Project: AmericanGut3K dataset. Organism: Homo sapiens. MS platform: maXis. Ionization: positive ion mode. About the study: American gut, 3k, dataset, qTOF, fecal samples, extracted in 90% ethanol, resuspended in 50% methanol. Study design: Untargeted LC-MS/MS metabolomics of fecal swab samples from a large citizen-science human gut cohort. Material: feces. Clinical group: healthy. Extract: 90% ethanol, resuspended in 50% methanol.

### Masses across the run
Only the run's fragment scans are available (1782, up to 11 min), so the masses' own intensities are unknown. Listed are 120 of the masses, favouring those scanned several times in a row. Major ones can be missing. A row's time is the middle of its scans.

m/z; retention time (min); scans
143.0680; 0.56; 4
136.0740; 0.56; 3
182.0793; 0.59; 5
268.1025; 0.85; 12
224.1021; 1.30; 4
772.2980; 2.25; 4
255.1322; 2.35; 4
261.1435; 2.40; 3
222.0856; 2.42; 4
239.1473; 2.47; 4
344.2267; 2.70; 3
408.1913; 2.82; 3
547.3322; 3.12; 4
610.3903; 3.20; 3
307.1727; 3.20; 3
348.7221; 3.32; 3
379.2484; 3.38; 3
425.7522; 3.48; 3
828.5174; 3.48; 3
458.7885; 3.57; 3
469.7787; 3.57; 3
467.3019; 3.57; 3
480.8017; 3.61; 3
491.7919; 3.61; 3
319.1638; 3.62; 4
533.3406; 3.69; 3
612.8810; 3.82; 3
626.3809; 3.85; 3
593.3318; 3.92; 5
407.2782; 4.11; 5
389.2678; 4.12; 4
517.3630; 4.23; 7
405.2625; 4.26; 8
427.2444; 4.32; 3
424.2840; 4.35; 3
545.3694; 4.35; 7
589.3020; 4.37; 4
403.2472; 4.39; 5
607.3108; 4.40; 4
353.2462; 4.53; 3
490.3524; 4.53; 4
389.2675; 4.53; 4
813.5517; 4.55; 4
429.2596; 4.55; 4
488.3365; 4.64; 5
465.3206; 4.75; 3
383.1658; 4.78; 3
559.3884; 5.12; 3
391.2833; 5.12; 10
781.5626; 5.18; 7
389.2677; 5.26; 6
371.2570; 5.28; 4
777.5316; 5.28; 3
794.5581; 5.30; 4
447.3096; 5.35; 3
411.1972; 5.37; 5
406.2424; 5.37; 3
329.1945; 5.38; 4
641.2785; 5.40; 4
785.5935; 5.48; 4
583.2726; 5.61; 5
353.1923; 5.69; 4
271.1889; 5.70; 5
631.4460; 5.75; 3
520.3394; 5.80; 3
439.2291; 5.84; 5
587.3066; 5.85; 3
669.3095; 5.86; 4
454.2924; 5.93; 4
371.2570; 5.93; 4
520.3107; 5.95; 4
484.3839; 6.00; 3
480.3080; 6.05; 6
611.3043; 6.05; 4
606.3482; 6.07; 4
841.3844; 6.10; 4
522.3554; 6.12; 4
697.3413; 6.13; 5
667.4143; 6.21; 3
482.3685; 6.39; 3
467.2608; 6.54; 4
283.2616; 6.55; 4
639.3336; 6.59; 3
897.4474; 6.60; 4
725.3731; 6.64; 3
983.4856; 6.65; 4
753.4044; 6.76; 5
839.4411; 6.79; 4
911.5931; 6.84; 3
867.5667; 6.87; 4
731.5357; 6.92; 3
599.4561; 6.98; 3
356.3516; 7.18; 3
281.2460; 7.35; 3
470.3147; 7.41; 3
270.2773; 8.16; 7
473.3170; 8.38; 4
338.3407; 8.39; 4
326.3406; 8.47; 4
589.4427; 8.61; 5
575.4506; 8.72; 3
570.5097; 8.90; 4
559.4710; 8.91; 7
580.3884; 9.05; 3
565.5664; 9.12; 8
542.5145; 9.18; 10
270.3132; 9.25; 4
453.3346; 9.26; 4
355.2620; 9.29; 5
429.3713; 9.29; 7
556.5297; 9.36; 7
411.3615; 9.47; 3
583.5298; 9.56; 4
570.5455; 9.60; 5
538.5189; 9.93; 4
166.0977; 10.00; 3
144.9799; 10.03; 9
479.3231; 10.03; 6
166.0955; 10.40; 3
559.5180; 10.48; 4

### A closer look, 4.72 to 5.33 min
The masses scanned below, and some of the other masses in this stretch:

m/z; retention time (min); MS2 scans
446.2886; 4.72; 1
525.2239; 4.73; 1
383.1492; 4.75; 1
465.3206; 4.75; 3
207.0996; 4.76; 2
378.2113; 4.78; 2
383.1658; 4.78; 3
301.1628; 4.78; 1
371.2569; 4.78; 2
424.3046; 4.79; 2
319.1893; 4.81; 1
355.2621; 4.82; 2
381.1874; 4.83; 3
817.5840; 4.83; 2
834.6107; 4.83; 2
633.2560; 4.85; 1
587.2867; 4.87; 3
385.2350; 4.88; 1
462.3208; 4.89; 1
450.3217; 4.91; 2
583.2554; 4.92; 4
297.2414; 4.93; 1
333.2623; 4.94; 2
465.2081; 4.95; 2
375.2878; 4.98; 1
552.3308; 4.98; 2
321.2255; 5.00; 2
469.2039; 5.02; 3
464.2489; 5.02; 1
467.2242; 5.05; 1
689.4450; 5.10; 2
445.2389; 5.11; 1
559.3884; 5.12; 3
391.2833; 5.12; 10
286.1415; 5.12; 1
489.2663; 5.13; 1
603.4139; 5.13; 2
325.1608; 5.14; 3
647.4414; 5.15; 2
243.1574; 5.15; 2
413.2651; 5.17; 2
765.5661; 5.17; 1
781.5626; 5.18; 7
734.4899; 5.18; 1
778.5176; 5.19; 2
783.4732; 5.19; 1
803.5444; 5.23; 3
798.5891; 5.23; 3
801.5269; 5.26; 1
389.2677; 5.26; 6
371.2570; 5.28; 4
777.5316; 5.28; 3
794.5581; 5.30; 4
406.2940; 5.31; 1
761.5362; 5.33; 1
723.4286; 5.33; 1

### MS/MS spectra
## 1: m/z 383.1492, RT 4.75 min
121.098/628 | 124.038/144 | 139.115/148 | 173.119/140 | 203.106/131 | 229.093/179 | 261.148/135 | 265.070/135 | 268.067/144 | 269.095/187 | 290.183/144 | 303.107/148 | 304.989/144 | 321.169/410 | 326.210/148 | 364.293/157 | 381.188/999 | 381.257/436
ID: Ion formula probably C22H24ClN2O2+. This scan alone may not settle the call.

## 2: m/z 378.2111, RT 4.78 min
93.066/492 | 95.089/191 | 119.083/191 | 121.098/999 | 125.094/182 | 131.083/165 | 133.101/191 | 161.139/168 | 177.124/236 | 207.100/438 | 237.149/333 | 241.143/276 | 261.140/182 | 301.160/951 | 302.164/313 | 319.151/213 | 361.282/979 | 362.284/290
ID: Ion formula C17H32NO8+; adduct and structure open. This scan alone may not settle the call. Some main peaks are unassigned, so the spectrum may be mixed.

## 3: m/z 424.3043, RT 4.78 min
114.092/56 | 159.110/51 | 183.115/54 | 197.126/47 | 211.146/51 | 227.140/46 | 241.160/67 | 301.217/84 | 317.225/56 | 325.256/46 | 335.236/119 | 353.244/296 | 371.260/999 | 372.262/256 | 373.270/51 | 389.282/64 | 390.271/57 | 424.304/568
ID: Ion C24H42NO5+, likely [M+NH4]+ of C24H38O5; structure open.

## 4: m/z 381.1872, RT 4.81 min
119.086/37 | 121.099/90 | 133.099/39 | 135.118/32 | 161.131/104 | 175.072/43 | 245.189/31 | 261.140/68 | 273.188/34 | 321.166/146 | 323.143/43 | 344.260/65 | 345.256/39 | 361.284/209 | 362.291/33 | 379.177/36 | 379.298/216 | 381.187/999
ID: Ion C18H30NaO7+, likely [M+Na]+ of C18H30O7; structure open.

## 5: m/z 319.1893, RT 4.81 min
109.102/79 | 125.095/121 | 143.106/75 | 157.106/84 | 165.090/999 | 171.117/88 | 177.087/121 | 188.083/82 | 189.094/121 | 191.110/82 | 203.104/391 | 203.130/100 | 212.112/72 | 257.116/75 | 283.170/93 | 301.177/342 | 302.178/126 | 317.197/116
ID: Ion formula C19H27O4+; adduct and structure open. (p = 0.96).
Assigned peaks: 125.095: C8H13O+; 143.106: C8H15O2+; 165.090: C10H13O2+; 171.117: C13H15+; 203.104: C13H15O2+; 257.116: C16H17O3+; 283.170: C19H23O2+; 301.177: C19H25O3+

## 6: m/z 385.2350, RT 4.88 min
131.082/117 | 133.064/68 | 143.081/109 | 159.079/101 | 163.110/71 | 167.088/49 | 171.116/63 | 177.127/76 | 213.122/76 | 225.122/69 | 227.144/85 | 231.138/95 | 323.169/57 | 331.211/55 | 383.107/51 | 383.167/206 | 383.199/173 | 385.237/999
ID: Ion formula C24H33O4+; adduct and structure open. This scan alone may not settle the call.

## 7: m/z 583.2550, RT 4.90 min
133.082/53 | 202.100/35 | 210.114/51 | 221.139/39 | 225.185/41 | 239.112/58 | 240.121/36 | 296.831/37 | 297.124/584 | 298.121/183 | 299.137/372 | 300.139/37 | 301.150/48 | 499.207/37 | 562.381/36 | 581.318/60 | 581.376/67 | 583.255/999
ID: Ion formula probably C33H35N4O6+. (p = 0.77).
Structure candidates for C33H34N4O6 [M+H]+, most likely first: C=CC1=C(C)C(=O)NC1=Cc1[nH]c(Cc2[nH]c3c(c2CCC(=O)O)C(C)C2=C(C=C)C(=O)NC2=C3)c(CCC(=O)O)c1C, p=0.19; COc1cn2c(c(Cc3c4n(cc(OC)c3=O)-c3c(ccnc3CC(C)C)C4O)c1=O)C(=O)c1ccnc(CC(C)C)c1-2 (in silico), p=0.05; none of these, p=0.76
Assigned peaks: 225.185: C14H25O2+; 239.112: C10H15N4O3+; 240.121: C12H18NO4+; 298.121: C21H16NO+; 299.137: C17H19N2O3+; 583.255: C33H35N4O6+ precursor

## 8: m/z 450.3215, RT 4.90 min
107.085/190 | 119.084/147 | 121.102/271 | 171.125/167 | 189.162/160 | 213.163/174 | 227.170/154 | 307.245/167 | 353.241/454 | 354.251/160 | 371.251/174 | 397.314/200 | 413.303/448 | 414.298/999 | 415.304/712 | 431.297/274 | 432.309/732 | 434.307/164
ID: [M+H]+ of C26H43NO5; best candidate, uncertain: CC(CCC(=O)OCCN)C1CCC2C3C(O)CC4CC(O)CCC4(C)C3CC(=O)C12C. (p = 0.50).
Structure candidates for C26H43NO5 [M+H]+, most likely first: CC(CCC(=O)OCCN)C1CCC2C3C(O)CC4CC(O)CCC4(C)C3CC(=O)C12C, p=0.50; CC(CCC(=O)NCCO)C1CCC2C3C(O)CC4CC(O)CCC4(C)C3CC(=O)C12C (in silico), p=0.04; none of these, p=0.46
Assigned peaks: 107.085: C8H11+; 119.084: C9H11+; 189.162: C14H21+; 213.163: C16H21+; 307.245: C16H35O5+; 353.241: C24H33O2+; 414.298: C26H40NO3+; 432.309: C26H42NO4+

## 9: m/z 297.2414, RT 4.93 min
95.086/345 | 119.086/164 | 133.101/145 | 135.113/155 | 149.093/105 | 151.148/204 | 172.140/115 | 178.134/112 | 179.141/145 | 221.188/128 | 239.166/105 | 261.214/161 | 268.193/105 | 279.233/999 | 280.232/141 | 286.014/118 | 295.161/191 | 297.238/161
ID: Ion formula C18H33O3+; adduct and structure open.

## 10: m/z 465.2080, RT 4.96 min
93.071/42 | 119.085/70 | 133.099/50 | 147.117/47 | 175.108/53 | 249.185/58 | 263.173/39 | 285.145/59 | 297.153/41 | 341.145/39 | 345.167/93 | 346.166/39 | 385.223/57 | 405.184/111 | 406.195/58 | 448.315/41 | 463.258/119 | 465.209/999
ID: Ion formula probably C22H34NaO9+. This scan alone may not settle the call. (p = 0.79).
Assigned peaks: 119.085: C9H11+; 147.117: C11H15+; 175.108: C10H16NaO+; 249.185: C16H25O2+; 285.145: C16H22NaO3+; 297.153: C12H25O8+; 405.184: C20H30NaO7+; 465.209: C22H34NaO9+ precursor

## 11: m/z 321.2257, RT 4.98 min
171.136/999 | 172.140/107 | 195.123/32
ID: Ion C16H33O6+, likely [M+H]+ of C16H32O6; structure open. (p = 1.00). Likely class: Fatty Acyls.
Structure candidates for C16H32O6 [M+H]+, most likely first: 2-[2-[2-(2-hydroxyethoxy)ethoxy]ethoxy]ethyl octanoate, CCCCCCCC(=O)OCCOCCOCCOCCO, p=0.46; none of these, p=0.54
Assigned peaks: 171.136: C10H19O2+

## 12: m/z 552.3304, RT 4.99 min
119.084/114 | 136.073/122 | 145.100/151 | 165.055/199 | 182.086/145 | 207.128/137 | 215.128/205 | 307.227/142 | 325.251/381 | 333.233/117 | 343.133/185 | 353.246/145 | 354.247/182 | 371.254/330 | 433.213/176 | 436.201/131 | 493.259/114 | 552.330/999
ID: Ion formula probably C33H46NO6+. This scan alone may not settle the call. (p = 0.87).
Assigned peaks: 119.084: C9H11+; 136.073: C8H10NO+; 145.100: C11H13+; 165.055: C9H9O3+; 215.128: C11H19O4+; 325.251: C23H33O+; 353.246: C24H33O2+; 371.254: C24H35O3+; 493.259: C30H37O6+; 552.330: C33H46NO6+ precursor

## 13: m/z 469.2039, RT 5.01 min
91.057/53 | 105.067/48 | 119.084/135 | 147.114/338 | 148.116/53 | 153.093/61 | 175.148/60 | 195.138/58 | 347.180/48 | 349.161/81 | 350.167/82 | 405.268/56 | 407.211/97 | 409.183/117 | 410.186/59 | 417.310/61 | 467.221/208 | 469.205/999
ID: Ion formula probably C21H34NaO10+. This scan alone may not settle the call. (p = 0.81).
Assigned peaks: 175.148: C13H19+; 195.138: C12H19O2+; 469.205: C21H34NaO10+ precursor

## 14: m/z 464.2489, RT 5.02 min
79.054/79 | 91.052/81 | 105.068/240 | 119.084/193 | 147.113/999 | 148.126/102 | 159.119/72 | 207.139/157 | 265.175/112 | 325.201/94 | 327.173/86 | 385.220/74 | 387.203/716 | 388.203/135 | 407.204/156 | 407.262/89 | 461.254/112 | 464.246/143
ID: Ion formula probably C21H38NO10+.

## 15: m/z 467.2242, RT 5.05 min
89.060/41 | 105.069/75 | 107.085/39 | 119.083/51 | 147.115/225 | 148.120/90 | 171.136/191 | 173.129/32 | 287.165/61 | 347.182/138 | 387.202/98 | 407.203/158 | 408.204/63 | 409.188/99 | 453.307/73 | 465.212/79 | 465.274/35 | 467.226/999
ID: Ion formula probably C22H36NaO9+. This scan alone may not settle the call. (p = 0.75).
Assigned peaks: 89.060: C4H9O2+; 105.069: C8H9+; 107.085: C8H11+; 171.136: C10H19O2+; 467.226: C22H36NaO9+ precursor

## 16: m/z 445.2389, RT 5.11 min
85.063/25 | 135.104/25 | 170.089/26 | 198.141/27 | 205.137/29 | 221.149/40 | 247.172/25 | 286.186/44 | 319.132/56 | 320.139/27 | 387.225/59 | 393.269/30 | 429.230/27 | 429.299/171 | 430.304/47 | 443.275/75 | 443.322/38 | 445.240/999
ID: Ion formula C20H38NaO9+; adduct and structure open. This scan alone may not settle the call.

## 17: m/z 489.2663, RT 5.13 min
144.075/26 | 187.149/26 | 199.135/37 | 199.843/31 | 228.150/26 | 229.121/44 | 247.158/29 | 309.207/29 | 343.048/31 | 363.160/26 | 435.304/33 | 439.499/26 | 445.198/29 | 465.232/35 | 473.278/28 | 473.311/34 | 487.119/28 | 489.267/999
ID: Ion formula probably C22H42NaO10+. This scan alone may not settle the call.

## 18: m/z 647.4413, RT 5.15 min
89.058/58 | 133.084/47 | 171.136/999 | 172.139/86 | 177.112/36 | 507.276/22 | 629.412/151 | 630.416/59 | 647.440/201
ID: Ion formula probably C36H64NaO8+. This scan alone may not settle the call. (p = 0.64).
Assigned peaks: 171.136: C10H19O2+; 647.440: C36H64NaO8+ precursor

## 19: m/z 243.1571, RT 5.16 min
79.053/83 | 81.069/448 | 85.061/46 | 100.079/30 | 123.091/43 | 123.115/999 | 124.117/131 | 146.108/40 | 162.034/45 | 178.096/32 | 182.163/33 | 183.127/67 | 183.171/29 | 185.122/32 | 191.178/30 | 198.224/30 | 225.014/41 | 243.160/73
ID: Ion C13H23O4+, likely [M+H]+ of C13H22O4; structure open. This scan alone may not settle the call. (p = 0.88).
Assigned peaks: 79.053: C6H7+; 81.069: C6H9+; 123.115: C9H15+; 243.160: C13H23O4+ precursor

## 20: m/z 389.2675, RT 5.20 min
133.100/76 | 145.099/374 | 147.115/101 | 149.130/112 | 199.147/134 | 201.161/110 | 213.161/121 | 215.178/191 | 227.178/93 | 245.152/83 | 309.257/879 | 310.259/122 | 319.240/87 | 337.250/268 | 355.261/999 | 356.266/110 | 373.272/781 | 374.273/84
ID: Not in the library, but it fragments like 12-Ketolithocholic acid (CC(CCC(=O)O)C1CCC2C3CCC4CC(O)CCC4(C)C3CC(=O)C12C) offset by -2.0157 = -H2. That gives C24H36O4 ([M+H]+). Reads as two fewer hydrogens (one more ring or double bond). The link is tentative.
Assigned peaks: 133.100: C10H13+; 145.099: C11H13+; 147.115: C11H15+; 149.130: C11H17+; 199.147: C15H19+; 201.161: C15H21+; 213.161: C16H21+; 215.178: C16H23+; 227.178: C17H23+; 245.152: C16H21O2+; 309.257: C23H33+

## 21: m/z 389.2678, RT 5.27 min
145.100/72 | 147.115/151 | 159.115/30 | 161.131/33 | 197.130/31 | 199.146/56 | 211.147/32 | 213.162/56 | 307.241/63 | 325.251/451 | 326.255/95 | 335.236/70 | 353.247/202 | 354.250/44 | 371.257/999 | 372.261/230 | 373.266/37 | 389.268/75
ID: Ion formula C24H37O4+; adduct and structure open. (p = 1.00). Likely class: Steroids and steroid derivatives.
Assigned peaks: 145.100: C11H13+; 147.115: C11H15+; 199.146: C15H19+; 213.162: C16H21+; 307.241: C23H31+; 325.251: C23H33O+; 335.236: C24H31O+; 353.247: C24H33O2+; 371.257: C24H35O3+; 389.268: C24H37O4+ precursor

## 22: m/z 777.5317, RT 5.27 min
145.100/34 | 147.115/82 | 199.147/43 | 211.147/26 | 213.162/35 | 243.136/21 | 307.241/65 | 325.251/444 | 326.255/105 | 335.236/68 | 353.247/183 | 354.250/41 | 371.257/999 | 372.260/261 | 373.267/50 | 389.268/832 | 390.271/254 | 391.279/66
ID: Elutes with scan 20, and the two masses fit one molecule, C24H36O4, as [M+H]+ there and [2M+H]+ here. So this ion is probably C48H73O8+.
Assigned peaks: 147.115: C11H15+; 199.147: C15H19+; 307.241: C23H31+; 325.251: C23H33O+; 335.236: C24H31O+; 353.247: C24H33O2+; 371.257: C24H35O3+; 389.268: C24H37O4+; 391.279: C24H39O4+

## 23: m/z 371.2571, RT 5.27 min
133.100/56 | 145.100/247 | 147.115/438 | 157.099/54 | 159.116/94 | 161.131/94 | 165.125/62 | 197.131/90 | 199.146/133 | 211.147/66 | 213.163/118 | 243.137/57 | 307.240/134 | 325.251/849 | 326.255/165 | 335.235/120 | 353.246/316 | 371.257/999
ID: Appears at about the same time as scan 20, and the two masses fit one molecule, C24H36O4, as [M+H]+ there and [M+H-H2O]+ here. So this ion is probably C24H35O3+.
Assigned peaks: 133.100: C10H13+; 145.100: C11H13+; 147.115: C11H15+; 157.099: C12H13+; 159.116: C12H15+; 161.131: C12H17+; 165.125: C11H17O+; 197.131: C15H17+; 199.146: C15H19+; 211.147: C16H19+; 213.163: C16H21+; 243.137: C16H19O2+; 307.240: C23H31+; 325.251: C23H33O+; 335.235: C24H31O+; 353.246: C24H33O2+; 371.257: C24H35O3+ precursor

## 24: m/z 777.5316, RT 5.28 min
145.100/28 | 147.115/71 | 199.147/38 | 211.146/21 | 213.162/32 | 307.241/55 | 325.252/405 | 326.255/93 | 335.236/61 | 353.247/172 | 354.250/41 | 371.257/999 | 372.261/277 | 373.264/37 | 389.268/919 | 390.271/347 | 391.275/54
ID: Elutes with scan 20, and the two masses fit one molecule, C24H36O4, as [M+H]+ there and [2M+H]+ here. The ion is then C48H73O8+.
Assigned peaks: 147.115: C11H15+; 307.241: C23H31+; 325.252: C23H33O+; 335.236: C24H31O+; 353.247: C24H33O2+; 371.257: C24H35O3+; 389.268: C24H37O4+

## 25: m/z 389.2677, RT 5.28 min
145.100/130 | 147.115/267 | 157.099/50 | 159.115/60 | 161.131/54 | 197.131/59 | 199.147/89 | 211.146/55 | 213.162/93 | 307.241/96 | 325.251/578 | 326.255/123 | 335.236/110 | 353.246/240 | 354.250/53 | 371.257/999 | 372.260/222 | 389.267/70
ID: Ion formula C24H37O4+; adduct and structure open. (p = 1.00).
Assigned peaks: 145.100: C11H13+; 147.115: C11H15+; 157.099: C12H13+; 159.115: C12H15+; 161.131: C12H17+; 197.131: C15H17+; 199.147: C15H19+; 211.146: C16H19+; 213.162: C16H21+; 307.241: C23H31+; 325.251: C23H33O+; 335.236: C24H31O+; 353.246: C24H33O2+; 371.257: C24H35O3+; 389.267: C24H37O4+ precursor

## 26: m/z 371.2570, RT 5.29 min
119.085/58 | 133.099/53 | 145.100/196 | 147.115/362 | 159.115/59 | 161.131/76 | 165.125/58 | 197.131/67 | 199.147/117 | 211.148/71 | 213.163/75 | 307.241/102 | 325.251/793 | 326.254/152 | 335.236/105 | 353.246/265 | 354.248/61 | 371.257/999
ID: Comes out with scan 20, and together they fit one molecule, C24H36O4, as [M+H]+ there and [M+H-H2O]+ here. That would make the ion C24H35O3+.
Assigned peaks: 119.085: C9H11+; 133.099: C10H13+; 145.100: C11H13+; 147.115: C11H15+; 159.115: C12H15+; 161.131: C12H17+; 165.125: C11H17O+; 197.131: C15H17+; 199.147: C15H19+; 211.148: C16H19+; 213.163: C16H21+; 307.241: C23H31+; 325.251: C23H33O+; 335.236: C24H31O+; 353.246: C24H33O2+; 371.257: C24H35O3+ precursor

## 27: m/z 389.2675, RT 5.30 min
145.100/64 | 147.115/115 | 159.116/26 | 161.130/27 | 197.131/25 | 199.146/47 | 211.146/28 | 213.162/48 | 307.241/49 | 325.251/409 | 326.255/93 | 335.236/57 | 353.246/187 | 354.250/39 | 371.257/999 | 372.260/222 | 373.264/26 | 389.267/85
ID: Ion formula C24H37O4+; adduct and structure open. (p = 1.00).
Assigned peaks: 145.100: C11H13+; 147.115: C11H15+; 199.146: C15H19+; 213.162: C16H21+; 307.241: C23H31+; 325.251: C23H33O+; 335.236: C24H31O+; 353.246: C24H33O2+; 371.257: C24H35O3+; 389.267: C24H37O4+ precursor

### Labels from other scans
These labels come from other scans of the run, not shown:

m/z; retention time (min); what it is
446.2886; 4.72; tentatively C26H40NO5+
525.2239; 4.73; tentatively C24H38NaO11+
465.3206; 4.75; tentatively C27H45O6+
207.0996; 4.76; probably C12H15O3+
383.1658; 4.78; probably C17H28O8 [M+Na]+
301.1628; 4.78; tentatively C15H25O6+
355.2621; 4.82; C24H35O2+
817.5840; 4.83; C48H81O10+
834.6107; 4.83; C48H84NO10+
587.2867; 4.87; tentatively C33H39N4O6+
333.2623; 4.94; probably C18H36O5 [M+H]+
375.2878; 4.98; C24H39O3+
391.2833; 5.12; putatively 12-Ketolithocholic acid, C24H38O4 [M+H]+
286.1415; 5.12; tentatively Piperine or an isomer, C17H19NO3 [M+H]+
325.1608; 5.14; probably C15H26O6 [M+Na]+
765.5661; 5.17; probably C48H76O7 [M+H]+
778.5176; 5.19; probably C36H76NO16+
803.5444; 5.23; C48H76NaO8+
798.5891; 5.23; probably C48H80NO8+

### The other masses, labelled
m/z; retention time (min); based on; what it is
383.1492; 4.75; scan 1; tentatively C22H24ClN2O2+
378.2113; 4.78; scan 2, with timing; probably [M+NH4]+ of the molecule that gives 383.1658 (C17H28O8)
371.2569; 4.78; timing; probably [M+H-2H2O]+ of the molecule that gives 424.3046 (C24H38O5)
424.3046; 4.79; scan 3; probably C24H38O5 [M+NH4]+
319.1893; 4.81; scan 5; C19H27O4+
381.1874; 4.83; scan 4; probably C18H30O7 [M+Na]+
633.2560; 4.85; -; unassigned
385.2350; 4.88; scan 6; probably C24H33O4+
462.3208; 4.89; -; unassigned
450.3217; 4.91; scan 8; tentatively CC(CCC(=O)OCCN)C1CCC2C3C(O)CC4CC(O)CCC4(C)C3CC(=O)C12C, C26H43NO5 [M+H]+
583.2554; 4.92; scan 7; tentatively C33H35N4O6+
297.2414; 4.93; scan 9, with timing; probably [M+H-2H2O]+ of the molecule that gives 333.2623 (C18H36O5)
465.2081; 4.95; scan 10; tentatively C22H34NaO9+
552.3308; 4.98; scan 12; tentatively C33H46NO6+
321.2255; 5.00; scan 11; probably C16H32O6 [M+H]+
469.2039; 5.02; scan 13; tentatively C21H34NaO10+
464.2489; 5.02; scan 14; tentatively C21H38NO10+
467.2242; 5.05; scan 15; tentatively C22H36NaO9+
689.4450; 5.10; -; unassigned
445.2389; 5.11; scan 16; probably C20H38NaO9+
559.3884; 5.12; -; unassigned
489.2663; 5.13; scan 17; tentatively C22H42NaO10+
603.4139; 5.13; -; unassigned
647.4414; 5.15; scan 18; tentatively C36H64NaO8+
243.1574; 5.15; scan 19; probably C13H22O4 [M+H]+
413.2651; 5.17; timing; probably [M+Na]+ of the molecule that gives 391.2833 (putatively 12-Ketolithocholic acid)
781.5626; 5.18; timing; probably [2M+H]+ of the molecule that gives 391.2833 (putatively 12-Ketolithocholic acid)
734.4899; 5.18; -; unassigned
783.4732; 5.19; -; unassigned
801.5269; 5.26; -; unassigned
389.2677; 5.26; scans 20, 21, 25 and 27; probably C24H36O4 [M+H]+
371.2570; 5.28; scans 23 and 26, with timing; probably [M+H-H2O]+ of the molecule that gives 389.2677 (C24H36O4)
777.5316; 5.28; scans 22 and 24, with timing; probably [2M+H]+ of the molecule that gives 389.2677 (C24H36O4)
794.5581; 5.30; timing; probably [2M+NH4]+ of the molecule that gives 389.2677 (C24H36O4)
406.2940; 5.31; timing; probably [M+NH4]+ of the molecule that gives 389.2677 (C24H36O4)
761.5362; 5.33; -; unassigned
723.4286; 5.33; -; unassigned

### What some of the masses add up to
- At 4.78 min, 2 masses probably come from one molecule, C17H28O8: 383.1658 [M+Na]+ and 378.2113 [M+NH4]+.
- At 4.79 min, 2 masses probably come from one molecule, C24H38O5: 424.3046 [M+NH4]+ and 371.2569 [M+H-2H2O]+.
- At 4.94 min, 2 masses probably come from one molecule, C18H36O5: 333.2623 [M+H]+ and 297.2414 [M+H-2H2O]+.
- At 5.12 min, 3 masses probably come from one molecule, putatively 12-Ketolithocholic acid (C24H38O4): 391.2833 [M+H]+, 413.2651 [M+Na]+ and 781.5626 [2M+H]+.
- At 5.26 min, 5 masses probably come from one molecule, C24H36O4: 389.2677 [M+H]+, 406.2940 [M+NH4]+, 371.2570 [M+H-H2O]+, 777.5316 [2M+H]+ and 794.5581 [2M+NH4]+.